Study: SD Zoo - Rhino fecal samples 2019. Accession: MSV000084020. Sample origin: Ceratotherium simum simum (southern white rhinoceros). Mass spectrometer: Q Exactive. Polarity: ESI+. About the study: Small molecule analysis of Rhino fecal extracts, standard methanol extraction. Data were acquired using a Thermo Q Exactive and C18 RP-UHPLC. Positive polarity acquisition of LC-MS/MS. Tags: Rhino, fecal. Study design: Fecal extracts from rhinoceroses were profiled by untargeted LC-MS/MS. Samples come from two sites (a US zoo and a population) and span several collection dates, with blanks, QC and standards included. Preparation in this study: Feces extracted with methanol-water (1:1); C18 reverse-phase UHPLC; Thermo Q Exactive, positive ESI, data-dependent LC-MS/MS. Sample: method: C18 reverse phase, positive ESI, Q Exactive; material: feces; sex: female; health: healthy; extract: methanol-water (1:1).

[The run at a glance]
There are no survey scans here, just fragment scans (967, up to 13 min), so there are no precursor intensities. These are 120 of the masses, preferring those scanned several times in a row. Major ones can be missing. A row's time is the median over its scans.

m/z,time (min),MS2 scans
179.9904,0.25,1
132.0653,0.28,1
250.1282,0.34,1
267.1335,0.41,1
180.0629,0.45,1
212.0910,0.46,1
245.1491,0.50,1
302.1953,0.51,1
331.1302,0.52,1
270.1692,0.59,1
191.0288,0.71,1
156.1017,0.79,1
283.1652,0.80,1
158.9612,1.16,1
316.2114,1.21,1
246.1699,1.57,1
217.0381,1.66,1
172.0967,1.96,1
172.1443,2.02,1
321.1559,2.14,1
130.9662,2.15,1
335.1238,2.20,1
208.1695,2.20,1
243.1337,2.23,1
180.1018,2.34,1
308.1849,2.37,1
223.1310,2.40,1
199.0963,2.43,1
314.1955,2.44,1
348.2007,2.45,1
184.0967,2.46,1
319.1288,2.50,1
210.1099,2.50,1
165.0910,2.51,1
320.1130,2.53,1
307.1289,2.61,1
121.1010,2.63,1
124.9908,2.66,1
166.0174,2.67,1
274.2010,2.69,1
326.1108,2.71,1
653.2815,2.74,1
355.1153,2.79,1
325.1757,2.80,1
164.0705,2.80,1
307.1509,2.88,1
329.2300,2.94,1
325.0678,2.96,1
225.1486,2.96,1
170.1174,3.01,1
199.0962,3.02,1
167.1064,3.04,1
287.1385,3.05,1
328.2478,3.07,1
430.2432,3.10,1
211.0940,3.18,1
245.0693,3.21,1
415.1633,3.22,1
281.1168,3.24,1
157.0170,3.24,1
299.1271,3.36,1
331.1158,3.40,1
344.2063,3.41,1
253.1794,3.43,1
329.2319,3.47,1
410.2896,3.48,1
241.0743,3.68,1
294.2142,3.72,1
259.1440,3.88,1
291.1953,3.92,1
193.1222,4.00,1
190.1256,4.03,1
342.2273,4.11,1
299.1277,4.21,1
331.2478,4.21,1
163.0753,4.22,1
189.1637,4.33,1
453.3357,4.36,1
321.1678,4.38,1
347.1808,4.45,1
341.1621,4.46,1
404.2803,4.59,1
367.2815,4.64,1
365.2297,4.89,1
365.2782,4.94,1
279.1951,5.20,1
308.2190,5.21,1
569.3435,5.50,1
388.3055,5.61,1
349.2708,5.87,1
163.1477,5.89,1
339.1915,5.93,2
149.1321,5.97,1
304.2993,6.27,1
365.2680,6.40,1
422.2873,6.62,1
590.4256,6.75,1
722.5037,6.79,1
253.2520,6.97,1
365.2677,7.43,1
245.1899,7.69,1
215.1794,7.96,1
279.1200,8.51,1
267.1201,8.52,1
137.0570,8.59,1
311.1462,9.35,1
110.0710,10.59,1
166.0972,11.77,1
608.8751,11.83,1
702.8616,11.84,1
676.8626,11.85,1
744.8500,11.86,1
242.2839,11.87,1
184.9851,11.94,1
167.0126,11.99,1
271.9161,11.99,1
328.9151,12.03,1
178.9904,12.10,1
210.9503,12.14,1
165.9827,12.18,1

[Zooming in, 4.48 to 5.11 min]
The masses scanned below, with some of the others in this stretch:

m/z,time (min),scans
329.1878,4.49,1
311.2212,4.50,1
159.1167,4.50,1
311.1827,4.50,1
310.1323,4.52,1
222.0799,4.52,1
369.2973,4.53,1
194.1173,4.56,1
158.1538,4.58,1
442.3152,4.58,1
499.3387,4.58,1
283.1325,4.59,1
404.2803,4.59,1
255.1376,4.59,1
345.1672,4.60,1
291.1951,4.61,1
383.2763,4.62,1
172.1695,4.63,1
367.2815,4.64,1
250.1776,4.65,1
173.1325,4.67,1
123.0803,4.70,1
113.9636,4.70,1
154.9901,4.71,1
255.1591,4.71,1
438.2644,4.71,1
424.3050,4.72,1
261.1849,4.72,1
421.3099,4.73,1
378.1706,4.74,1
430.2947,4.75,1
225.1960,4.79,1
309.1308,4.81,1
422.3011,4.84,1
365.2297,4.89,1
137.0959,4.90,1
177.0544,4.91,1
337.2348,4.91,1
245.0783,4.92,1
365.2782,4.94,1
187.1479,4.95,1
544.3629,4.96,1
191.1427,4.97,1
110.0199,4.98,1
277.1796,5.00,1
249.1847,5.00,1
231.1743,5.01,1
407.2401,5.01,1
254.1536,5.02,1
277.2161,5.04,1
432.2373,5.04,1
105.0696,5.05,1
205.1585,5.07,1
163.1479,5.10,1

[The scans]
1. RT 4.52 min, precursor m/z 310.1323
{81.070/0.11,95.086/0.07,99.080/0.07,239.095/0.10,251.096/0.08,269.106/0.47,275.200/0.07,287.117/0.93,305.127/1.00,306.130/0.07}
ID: Fragments with one fitting formula: 99.080 C6H11O+, 95.086 C7H11+, 81.070 C6H9+. Formula: undetermined. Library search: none.

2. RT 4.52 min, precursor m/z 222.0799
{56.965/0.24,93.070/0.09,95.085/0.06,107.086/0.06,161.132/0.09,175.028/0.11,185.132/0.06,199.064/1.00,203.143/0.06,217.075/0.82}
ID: Probably not a sample metabolite as such: calcium adduct ion, CaC10H16NO2+.

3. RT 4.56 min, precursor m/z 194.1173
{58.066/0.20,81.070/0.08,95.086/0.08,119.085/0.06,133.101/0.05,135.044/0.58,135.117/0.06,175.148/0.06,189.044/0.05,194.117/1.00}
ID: Ion formula C11H16NO2+; adduct and structure open.
Annotated peaks: 194.117 = C11H16NO2+ (precursor); 135.117 = C10H15+ (CHNO2 lost); 135.044 = C8H7O2+ (C3H9N lost); 133.101 = C10H13+ (CH3NO2 lost); 119.085 = C9H11+ (C2H5NO2 lost); 95.086 = C7H11+ (C4H5NO2 lost); 81.070 = C6H9+; 58.066 = C3H8N+

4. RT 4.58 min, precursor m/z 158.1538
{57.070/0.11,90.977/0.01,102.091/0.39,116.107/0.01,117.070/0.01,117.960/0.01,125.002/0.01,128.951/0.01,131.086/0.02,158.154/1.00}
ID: Ion C9H20NO+, likely [M+H]+ of C9H19NO; structure open.
Annotated peaks: 158.154 = C9H20NO+ (precursor); 102.091 = C5H12NO+ (C4H8 lost); 57.070 = C4H9+

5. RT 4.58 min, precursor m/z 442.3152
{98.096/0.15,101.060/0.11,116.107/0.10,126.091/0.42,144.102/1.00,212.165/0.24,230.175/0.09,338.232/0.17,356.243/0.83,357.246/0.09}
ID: Ion formula probably C24H44NO6+.
Annotated peaks: 356.243 = C19H34NO5+ (C5H10O lost); 338.232 = C19H32NO4+; 230.175 = C12H24NO3+; 212.165 = C12H22NO2+; 144.102 = C7H14NO2+; 126.091 = C7H12NO+; 116.107 = C6H14NO+; 101.060 = C5H9O2+; 98.096 = C6H12N+

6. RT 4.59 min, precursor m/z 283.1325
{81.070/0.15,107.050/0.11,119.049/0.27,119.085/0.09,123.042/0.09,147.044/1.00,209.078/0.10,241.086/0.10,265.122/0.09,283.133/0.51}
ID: Ion formula C18H19O3+; adduct and structure open.
Annotated peaks: 283.133 = C18H19O3+ (precursor); 265.122 = C18H17O2+ (H2O lost); 241.086 = C15H13O3+ (C3H6 lost); 147.044 = C9H7O2+; 119.085 = C9H11+; 119.049 = C8H7O+; 107.050 = C7H7O+; 81.070 = C6H9+

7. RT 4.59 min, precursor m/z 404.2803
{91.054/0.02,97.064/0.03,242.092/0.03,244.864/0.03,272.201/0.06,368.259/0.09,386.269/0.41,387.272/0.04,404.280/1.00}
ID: Ion C24H38NO4+, likely [M+H]+ of C24H37NO4; structure open.
Annotated peaks: 404.280 = C24H38NO4+ (precursor); 386.269 = C24H36NO3+ (H2O lost); 368.259 = C24H34NO2+ (2 H2O lost); 272.201 = C18H26NO+; 97.064 = C6H9O+; 91.054 = C7H7+

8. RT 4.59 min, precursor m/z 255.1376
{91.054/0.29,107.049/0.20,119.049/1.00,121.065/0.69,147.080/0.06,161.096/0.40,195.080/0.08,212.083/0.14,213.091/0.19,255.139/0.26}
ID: Ion formula C17H19O2+; adduct and structure open.
Annotated peaks: 255.139 = C17H19O2+ (precursor); 213.091 = C14H13O2+ (C3H6 lost); 212.083 = C14H12O2+•; 195.080 = C14H11O+ (C3H8O lost); 161.096 = C11H13O+ (C6H6O lost); 147.080 = C10H11O+; 121.065 = C8H9O+; 119.049 = C8H7O+; 107.049 = C7H7O+; 91.054 = C7H7+

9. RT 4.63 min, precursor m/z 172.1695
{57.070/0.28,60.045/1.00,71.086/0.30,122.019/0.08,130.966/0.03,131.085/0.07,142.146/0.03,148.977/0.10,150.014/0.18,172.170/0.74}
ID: Ion C10H22NO+, likely [M+H]+ of C10H21NO; structure open.
Annotated peaks: 172.170 = C10H22NO+ (precursor); 71.086 = C5H11+; 60.045 = C2H6NO+; 57.070 = C4H9+
Structure candidates for C10H21NO [M+H]+, most likely first: N-octan-3-ylacetamide, CCCCCC(CC)NC(C)=O: 0.10; not listed: 0.90

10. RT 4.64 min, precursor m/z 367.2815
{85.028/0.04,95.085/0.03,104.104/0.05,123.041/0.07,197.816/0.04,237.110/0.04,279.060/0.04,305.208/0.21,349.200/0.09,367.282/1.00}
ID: Ion formula probably C20H40NaO4+. This scan alone may not settle the call.
Annotated peaks: 367.282 = C20H40NaO4+ (precursor); 123.041 = C5H8NaO2+; 95.085 = C7H11+; 85.028 = C4H5O2+

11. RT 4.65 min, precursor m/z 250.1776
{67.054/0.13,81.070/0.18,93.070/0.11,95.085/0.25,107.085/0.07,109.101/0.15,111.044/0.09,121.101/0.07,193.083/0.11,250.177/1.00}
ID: Ion C13H25NNaO2+, likely [M+Na]+ of C13H25NO2; structure open. Another ion of the same compound would help confirm this.
Annotated peaks: 250.177 = C13H25NNaO2+ (precursor); 121.101 = C9H13+; 111.044 = C6H7O2+; 109.101 = C8H13+; 107.085 = C8H11+; 95.085 = C7H11+; 93.070 = C7H9+; 81.070 = C6H9+; 67.054 = C5H7+

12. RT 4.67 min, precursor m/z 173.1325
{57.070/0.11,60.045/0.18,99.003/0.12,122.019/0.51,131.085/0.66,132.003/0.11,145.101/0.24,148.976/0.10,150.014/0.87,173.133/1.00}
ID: Ion formula C13H17+; adduct and structure open.

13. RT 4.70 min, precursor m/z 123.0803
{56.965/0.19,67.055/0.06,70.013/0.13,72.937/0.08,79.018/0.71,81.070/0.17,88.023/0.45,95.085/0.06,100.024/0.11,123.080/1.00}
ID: Ion C8H11O+, likely [M+H]+ of C8H10O; structure open.

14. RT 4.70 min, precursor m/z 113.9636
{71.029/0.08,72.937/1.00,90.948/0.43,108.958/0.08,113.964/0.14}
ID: Probably not a sample metabolite as such: iron adduct ion, FeC2H4NO+.

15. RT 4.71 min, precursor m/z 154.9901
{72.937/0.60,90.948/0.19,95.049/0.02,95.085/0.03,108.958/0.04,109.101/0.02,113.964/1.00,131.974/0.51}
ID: Reads as inorganic or metal-containing ion.

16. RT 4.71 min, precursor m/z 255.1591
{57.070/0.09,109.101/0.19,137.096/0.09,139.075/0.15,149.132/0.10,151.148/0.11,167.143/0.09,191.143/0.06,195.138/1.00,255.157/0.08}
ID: Ion formula C14H23O4+; adduct and structure open.
Annotated peaks: 255.157 = C14H23O4+ (precursor); 195.138 = C12H19O2+ (C2H4O2 lost); 191.143 = C13H19O+ (CH2O2 + H2O lost); 167.143 = C11H19O+ (C3H4O3 lost); 151.148 = C11H19+; 149.132 = C11H17+; 139.075 = C8H11O2+; 137.096 = C9H13O+; 109.101 = C8H13+; 57.070 = C4H9+

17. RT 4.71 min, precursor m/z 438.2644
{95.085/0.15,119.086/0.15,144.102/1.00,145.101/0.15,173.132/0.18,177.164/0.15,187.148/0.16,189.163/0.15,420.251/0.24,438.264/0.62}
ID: Ion formula probably C27H36NO4+. This scan alone may not settle the call.
Annotated peaks: 438.264 = C27H36NO4+ (precursor); 189.163 = C14H21+; 187.148 = C14H19+; 177.164 = C13H21+; 173.132 = C13H17+; 145.101 = C11H13+; 144.102 = C7H14NO2+; 119.086 = C9H11+; 95.085 = C7H11+

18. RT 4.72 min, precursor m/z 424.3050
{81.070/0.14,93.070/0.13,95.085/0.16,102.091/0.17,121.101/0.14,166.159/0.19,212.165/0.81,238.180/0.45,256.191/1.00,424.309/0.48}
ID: Ion formula probably C24H42NO5+.
Annotated peaks: 424.309 = C24H42NO5+ (precursor); 256.191 = C14H26NO3+; 238.180 = C14H24NO2+; 212.165 = C12H22NO2+; 166.159 = C11H20N+; 121.101 = C9H13+; 102.091 = C5H12NO+; 95.085 = C7H11+; 93.070 = C7H9+; 81.070 = C6H9+

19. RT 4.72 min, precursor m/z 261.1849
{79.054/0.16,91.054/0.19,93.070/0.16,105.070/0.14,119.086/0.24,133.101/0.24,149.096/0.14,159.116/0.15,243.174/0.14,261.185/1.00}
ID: Ion formula C17H25O2+; adduct and structure open.
Annotated peaks: 261.185 = C17H25O2+ (precursor); 243.174 = C17H23O+ (H2O lost); 159.116 = C12H15+; 149.096 = C10H13O+; 133.101 = C10H13+; 119.086 = C9H11+; 105.070 = C8H9+; 93.070 = C7H9+; 91.054 = C7H7+; 79.054 = C6H7+

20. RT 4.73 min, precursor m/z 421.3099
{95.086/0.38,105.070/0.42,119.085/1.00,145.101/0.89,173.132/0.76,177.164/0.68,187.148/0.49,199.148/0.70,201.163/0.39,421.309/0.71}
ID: Ion formula C29H41O2+; adduct and structure open.
Annotated peaks: 421.309 = C29H41O2+ (precursor); 201.163 = C15H21+; 199.148 = C15H19+; 187.148 = C14H19+; 177.164 = C13H21+; 173.132 = C13H17+; 145.101 = C11H13+; 119.085 = C9H11+; 105.070 = C8H9+; 95.086 = C7H11+

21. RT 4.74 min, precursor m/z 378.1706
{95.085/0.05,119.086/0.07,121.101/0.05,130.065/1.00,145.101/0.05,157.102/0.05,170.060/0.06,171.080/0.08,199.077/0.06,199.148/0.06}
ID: Fragments with one fitting formula: 145.101 C11H13+, 130.065 C9H8N+, 121.101 C9H13+, 119.086 C9H11+, 95.085 C7H11+. Often a marker: 130.065 (indole methylene); isomers are possible. Formula: undetermined. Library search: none.

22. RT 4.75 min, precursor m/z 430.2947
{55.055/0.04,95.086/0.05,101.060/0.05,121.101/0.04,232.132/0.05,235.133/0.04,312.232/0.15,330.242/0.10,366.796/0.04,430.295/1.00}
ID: Ion formula probably C26H40NO4+.
Annotated peaks: 430.295 = C26H40NO4+ (precursor); 330.242 = C21H32NO2+; 312.232 = C21H30NO+; 235.133 = C14H19O3+; 232.132 = C14H18NO2+; 121.101 = C9H13+; 101.060 = C5H9O2+; 95.086 = C7H11+; 55.055 = C4H7+

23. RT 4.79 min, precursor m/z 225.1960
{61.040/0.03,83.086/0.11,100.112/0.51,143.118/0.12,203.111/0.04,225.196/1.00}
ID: [M+H]+ of C13H24N2O: Dicyclohexylurea, O=C(NC1CCCCC1)NC1CCCCC1. Class: Organic carbonic acids and derivatives.
Annotated peaks: 225.196 = C13H25N2O+ (precursor); 143.118 = C7H15N2O+ (piece *NC(=O)NC1CCCCC1); 100.112 = C6H14N+ (piece *NC1CCCCC1); 83.086 = C6H11+ (piece *C1CCCCC1)
Structure candidates for C13H24N2O [M+H]+, most likely first: Dicyclohexylurea, O=C(NC1CCCCC1)NC1CCCCC1: 0.98; not listed: 0.02

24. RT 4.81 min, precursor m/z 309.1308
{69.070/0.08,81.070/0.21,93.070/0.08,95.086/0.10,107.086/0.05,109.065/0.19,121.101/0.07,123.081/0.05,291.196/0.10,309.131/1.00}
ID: Ion formula probably C14H22NaO6+. This scan alone may not settle the call.
Annotated peaks: 309.131 = C14H22NaO6+ (precursor); 123.081 = C8H11O+; 121.101 = C9H13+; 109.065 = C7H9O+; 107.086 = C8H11+; 95.086 = C7H11+; 93.070 = C7H9+; 81.070 = C6H9+; 69.070 = C5H9+

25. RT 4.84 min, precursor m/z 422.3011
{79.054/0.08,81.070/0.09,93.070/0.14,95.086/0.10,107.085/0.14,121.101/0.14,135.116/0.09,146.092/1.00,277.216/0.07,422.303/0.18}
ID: Ion formula probably C23H40N3O4+.
Annotated peaks: 422.303 = C23H40N3O4+ (precursor); 277.216 = C18H29O2+; 146.092 = C5H12N3O2+; 135.116 = C10H15+; 121.101 = C9H13+; 107.085 = C8H11+; 95.086 = C7H11+; 93.070 = C7H9+; 81.070 = C6H9+; 79.054 = C6H7+

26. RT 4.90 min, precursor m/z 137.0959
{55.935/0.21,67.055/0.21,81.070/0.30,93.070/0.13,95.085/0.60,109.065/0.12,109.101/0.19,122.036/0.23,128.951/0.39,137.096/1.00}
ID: Ion formula C9H13O+; adduct and structure open.
Annotated peaks: 137.096 = C9H13O+ (precursor); 109.101 = C8H13+ (CO lost); 109.065 = C7H9O+ (C2H4 lost); 95.085 = C7H11+ (C2H2O lost); 93.070 = C7H9+ (C2H4O lost); 81.070 = C6H9+ (C3H4O lost); 67.055 = C5H7+ (C4H6O lost)

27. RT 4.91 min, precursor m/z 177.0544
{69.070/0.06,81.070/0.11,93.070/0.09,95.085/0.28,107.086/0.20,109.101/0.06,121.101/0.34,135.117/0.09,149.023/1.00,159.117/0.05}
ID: Ion formula C10H9O3+; adduct and structure open.
Annotated peaks: 149.023 = C8H5O3+ (C2H4 lost); 93.070 = C7H9+ (C3O3 lost)
Structure candidates for C10H10O4 [M+H-H2O]+, most likely first: Monoethyl phthalate, CCOC(=O)c1ccccc1C(=O)O: 0.19; not listed: 0.81

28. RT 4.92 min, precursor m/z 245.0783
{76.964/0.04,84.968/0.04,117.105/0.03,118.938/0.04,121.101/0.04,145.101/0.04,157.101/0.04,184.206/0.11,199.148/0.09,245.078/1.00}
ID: Ion formula probably C12H14NaO4+. The call may need more than this one scan.

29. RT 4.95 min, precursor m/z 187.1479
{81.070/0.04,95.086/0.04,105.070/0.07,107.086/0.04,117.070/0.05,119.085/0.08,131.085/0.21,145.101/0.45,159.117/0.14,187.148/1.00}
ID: Ion formula C14H19+; adduct and structure open.
Annotated peaks: 187.148 = C14H19+ (precursor); 159.117 = C12H15+ (C2H4 lost); 145.101 = C11H13+ (C3H6 lost); 131.085 = C10H11+ (C4H8 lost); 119.085 = C9H11+ (C5H8 lost); 117.070 = C9H9+ (C5H10 lost); 107.086 = C8H11+ (C6H8 lost); 105.070 = C8H9+ (C6H10 lost); 95.086 = C7H11+ (C7H8 lost); 81.070 = C6H9+

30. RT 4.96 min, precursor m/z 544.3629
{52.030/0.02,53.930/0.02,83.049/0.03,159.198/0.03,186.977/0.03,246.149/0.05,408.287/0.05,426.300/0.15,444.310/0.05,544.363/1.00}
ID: Ion formula probably C32H50NO6+.
Annotated peaks: 544.363 = C32H50NO6+ (precursor); 444.310 = C27H42NO4+; 426.300 = C27H40NO3+; 408.287 = C24H40O5+•; 246.149 = C15H20NO2+; 83.049 = C5H7O+

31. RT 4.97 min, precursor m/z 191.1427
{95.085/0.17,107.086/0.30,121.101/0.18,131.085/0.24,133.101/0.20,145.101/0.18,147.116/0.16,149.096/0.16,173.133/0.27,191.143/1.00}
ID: Ion formula C13H19O+; adduct and structure open.
Annotated peaks: 191.143 = C13H19O+ (precursor); 173.133 = C13H17+ (H2O lost); 149.096 = C10H13O+ (C3H6 lost); 147.116 = C11H15+ (C2H4O lost); 145.101 = C11H13+ (C2H6O lost); 133.101 = C10H13+ (C3H6O lost); 131.085 = C10H11+ (C3H8O lost); 121.101 = C9H13+ (C4H6O lost); 107.086 = C8H11+ (C5H8O lost); 95.085 = C7H11+ (C6H8O lost)

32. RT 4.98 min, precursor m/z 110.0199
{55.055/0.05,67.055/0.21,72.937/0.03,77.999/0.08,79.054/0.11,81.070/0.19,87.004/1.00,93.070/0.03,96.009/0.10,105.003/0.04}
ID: Formula: undetermined. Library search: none.

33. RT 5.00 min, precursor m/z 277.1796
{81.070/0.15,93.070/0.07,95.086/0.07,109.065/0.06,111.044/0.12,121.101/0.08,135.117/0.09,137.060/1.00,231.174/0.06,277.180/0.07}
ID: Ion formula C17H25O3+; adduct and structure open.
Annotated peaks: 277.180 = C17H25O3+ (precursor); 231.174 = C16H23O+ (CH2O2 lost); 137.060 = C8H9O2+; 135.117 = C10H15+; 121.101 = C9H13+; 111.044 = C6H7O2+; 109.065 = C7H9O+; 95.086 = C7H11+; 93.070 = C7H9+; 81.070 = C6H9+

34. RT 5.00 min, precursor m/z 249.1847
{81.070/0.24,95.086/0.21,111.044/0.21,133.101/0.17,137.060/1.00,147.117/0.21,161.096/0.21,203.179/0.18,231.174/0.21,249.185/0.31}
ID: Ion formula C16H25O2+; adduct and structure open.
Annotated peaks: 249.185 = C16H25O2+ (precursor); 231.174 = C16H23O+ (H2O lost); 203.179 = C15H23+ (CH2O2 lost); 161.096 = C11H13O+ (C5H12O lost); 147.117 = C11H15+; 137.060 = C8H9O2+; 133.101 = C10H13+; 111.044 = C6H7O2+; 95.086 = C7H11+; 81.070 = C6H9+

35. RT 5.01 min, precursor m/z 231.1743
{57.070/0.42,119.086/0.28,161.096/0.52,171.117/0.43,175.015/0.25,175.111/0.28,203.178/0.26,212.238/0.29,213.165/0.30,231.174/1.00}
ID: Ion formula C16H23O+; adduct and structure open.
Annotated peaks: 231.174 = C16H23O+ (precursor); 203.178 = C15H23+ (CO lost); 175.111 = C12H15O+ (C4H8 lost); 171.117 = C13H15+ (C3H8O lost); 161.096 = C11H13O+ (C5H10 lost); 119.086 = C9H11+; 57.070 = C4H9+
Structure candidates for C16H22O [M+H]+, most likely first: C=C(C)C1CC2(C)C(=O)C3(C)CC(=C)C2C1C3: 0.12; 4b,8,8-trimethyl-3,4,4a,5,6,7-hexahydrofluoren-2-one, CC1(C)CCCC2(C)C1=CC1=CC(=O)CCC12: 0.12; CC(=O)C1=C(CC=C(C)C)CC2=C1CCCC2: 0.09; not listed: 0.67

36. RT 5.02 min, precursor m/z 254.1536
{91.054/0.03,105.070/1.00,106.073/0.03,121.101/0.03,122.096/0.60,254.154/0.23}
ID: Ion C17H20NO+, likely [M+H]+ of C17H19NO; structure open. Class: Fatty Acyls.
Annotated peaks: 254.154 = C17H20NO+ (precursor); 122.096 = C8H12N+; 105.070 = C8H9+

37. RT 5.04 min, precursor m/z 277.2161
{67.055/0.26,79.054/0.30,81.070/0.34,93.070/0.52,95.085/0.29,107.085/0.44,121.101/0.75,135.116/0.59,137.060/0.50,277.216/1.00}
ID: FA 18:3;O, C18H30O3, [M+H-H2O]+ (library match).
Annotated peaks: 277.216 = C18H29O2+ (precursor); 137.060 = C8H9O2+; 135.116 = C10H15+; 121.101 = C9H13+; 107.085 = C8H11+; 95.085 = C7H11+; 93.070 = C7H9+; 81.070 = C6H9+; 79.054 = C6H7+; 67.055 = C5H7+

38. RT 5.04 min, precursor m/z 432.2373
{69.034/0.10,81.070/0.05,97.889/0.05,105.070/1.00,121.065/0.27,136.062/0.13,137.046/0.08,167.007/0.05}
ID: Ion C24H34NO6+, likely [M+NH4]+ of C24H30O6; structure open. This scan alone may not settle the call.
Annotated peaks: 121.065 = C8H9O+; 105.070 = C8H9+; 81.070 = C6H9+; 69.034 = C4H5O+

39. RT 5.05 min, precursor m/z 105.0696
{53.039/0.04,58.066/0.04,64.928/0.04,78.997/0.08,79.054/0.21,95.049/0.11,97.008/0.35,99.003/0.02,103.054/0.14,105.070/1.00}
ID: Ion formula C8H9+; adduct and structure open.

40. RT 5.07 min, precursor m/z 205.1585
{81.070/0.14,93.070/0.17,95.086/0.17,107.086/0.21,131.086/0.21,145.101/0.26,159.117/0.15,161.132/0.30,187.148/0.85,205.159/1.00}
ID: Ion formula C14H21O+; adduct and structure open.
Annotated peaks: 205.159 = C14H21O+ (precursor); 187.148 = C14H19+ (H2O lost); 161.132 = C12H17+ (C2H4O lost); 159.117 = C12H15+ (C2H6O lost); 145.101 = C11H13+ (C3H8O lost); 131.086 = C10H11+ (C4H10O lost); 107.086 = C8H11+ (C6H10O lost); 95.086 = C7H11+; 93.070 = C7H9+; 81.070 = C6H9+

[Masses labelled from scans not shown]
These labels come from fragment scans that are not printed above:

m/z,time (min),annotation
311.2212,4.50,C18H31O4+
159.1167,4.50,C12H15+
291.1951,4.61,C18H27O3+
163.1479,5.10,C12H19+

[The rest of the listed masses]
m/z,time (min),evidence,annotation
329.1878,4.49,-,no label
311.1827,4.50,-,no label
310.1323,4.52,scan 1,no label
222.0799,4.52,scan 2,probably a calcium adduct ion
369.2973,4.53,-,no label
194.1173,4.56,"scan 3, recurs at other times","C11H16NO2+ (perhaps background, or a peak's tail)"
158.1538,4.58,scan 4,probably C9H19NO [M+H]+
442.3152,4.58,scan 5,tentatively C24H44NO6+
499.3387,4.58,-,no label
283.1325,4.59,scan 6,C18H19O3+
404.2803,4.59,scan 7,probably C24H37NO4 [M+H]+
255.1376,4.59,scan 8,C17H19O2+
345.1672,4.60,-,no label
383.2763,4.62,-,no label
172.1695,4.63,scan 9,probably C10H21NO [M+H]+
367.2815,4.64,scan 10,tentatively C20H40NaO4+
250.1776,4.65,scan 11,probably C13H25NO2 [M+Na]+
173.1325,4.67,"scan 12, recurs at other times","probably C13H17+ (perhaps background, or a peak's tail)"
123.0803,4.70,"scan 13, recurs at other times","probably C8H10O [M+H]+ (perhaps background, or a peak's tail)"
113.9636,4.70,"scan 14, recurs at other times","probably an iron adduct ion (perhaps background, or a peak's tail)"
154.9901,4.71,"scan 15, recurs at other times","probably an inorganic or metal-containing ion (perhaps background, or a peak's tail)"
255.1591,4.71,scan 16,C14H23O4+
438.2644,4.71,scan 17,tentatively C27H36NO4+
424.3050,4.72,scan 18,tentatively C24H42NO5+
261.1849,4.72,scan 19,C17H25O2+
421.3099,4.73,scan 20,C29H41O2+
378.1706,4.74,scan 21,no label
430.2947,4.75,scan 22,tentatively C26H40NO4+
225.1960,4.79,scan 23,"Dicyclohexylurea, C13H24N2O [M+H]+, usually a lab contaminant"
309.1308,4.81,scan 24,tentatively C14H22NaO6+
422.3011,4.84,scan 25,tentatively C23H40N3O4+
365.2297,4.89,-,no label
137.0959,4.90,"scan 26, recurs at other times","C9H13O+ (perhaps background, or a peak's tail)"
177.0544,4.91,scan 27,C10H9O3+
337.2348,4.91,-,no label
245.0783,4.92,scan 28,tentatively C12H14NaO4+
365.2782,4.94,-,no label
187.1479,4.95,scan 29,C14H19+
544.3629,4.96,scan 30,tentatively C32H50NO6+
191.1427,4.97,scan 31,C13H19O+
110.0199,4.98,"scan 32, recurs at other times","no label (perhaps background, or a peak's tail)"
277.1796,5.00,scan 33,C17H25O3+
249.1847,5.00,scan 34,C16H25O2+
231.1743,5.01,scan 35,C16H23O+
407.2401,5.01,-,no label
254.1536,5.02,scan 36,probably C17H19NO [M+H]+
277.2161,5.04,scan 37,"putatively FA 18:3;O, C18H30O3 [M+H-H2O]+"
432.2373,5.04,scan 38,probably C24H30O6 [M+NH4]+
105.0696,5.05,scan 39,probably C8H9+
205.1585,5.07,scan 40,C14H21O+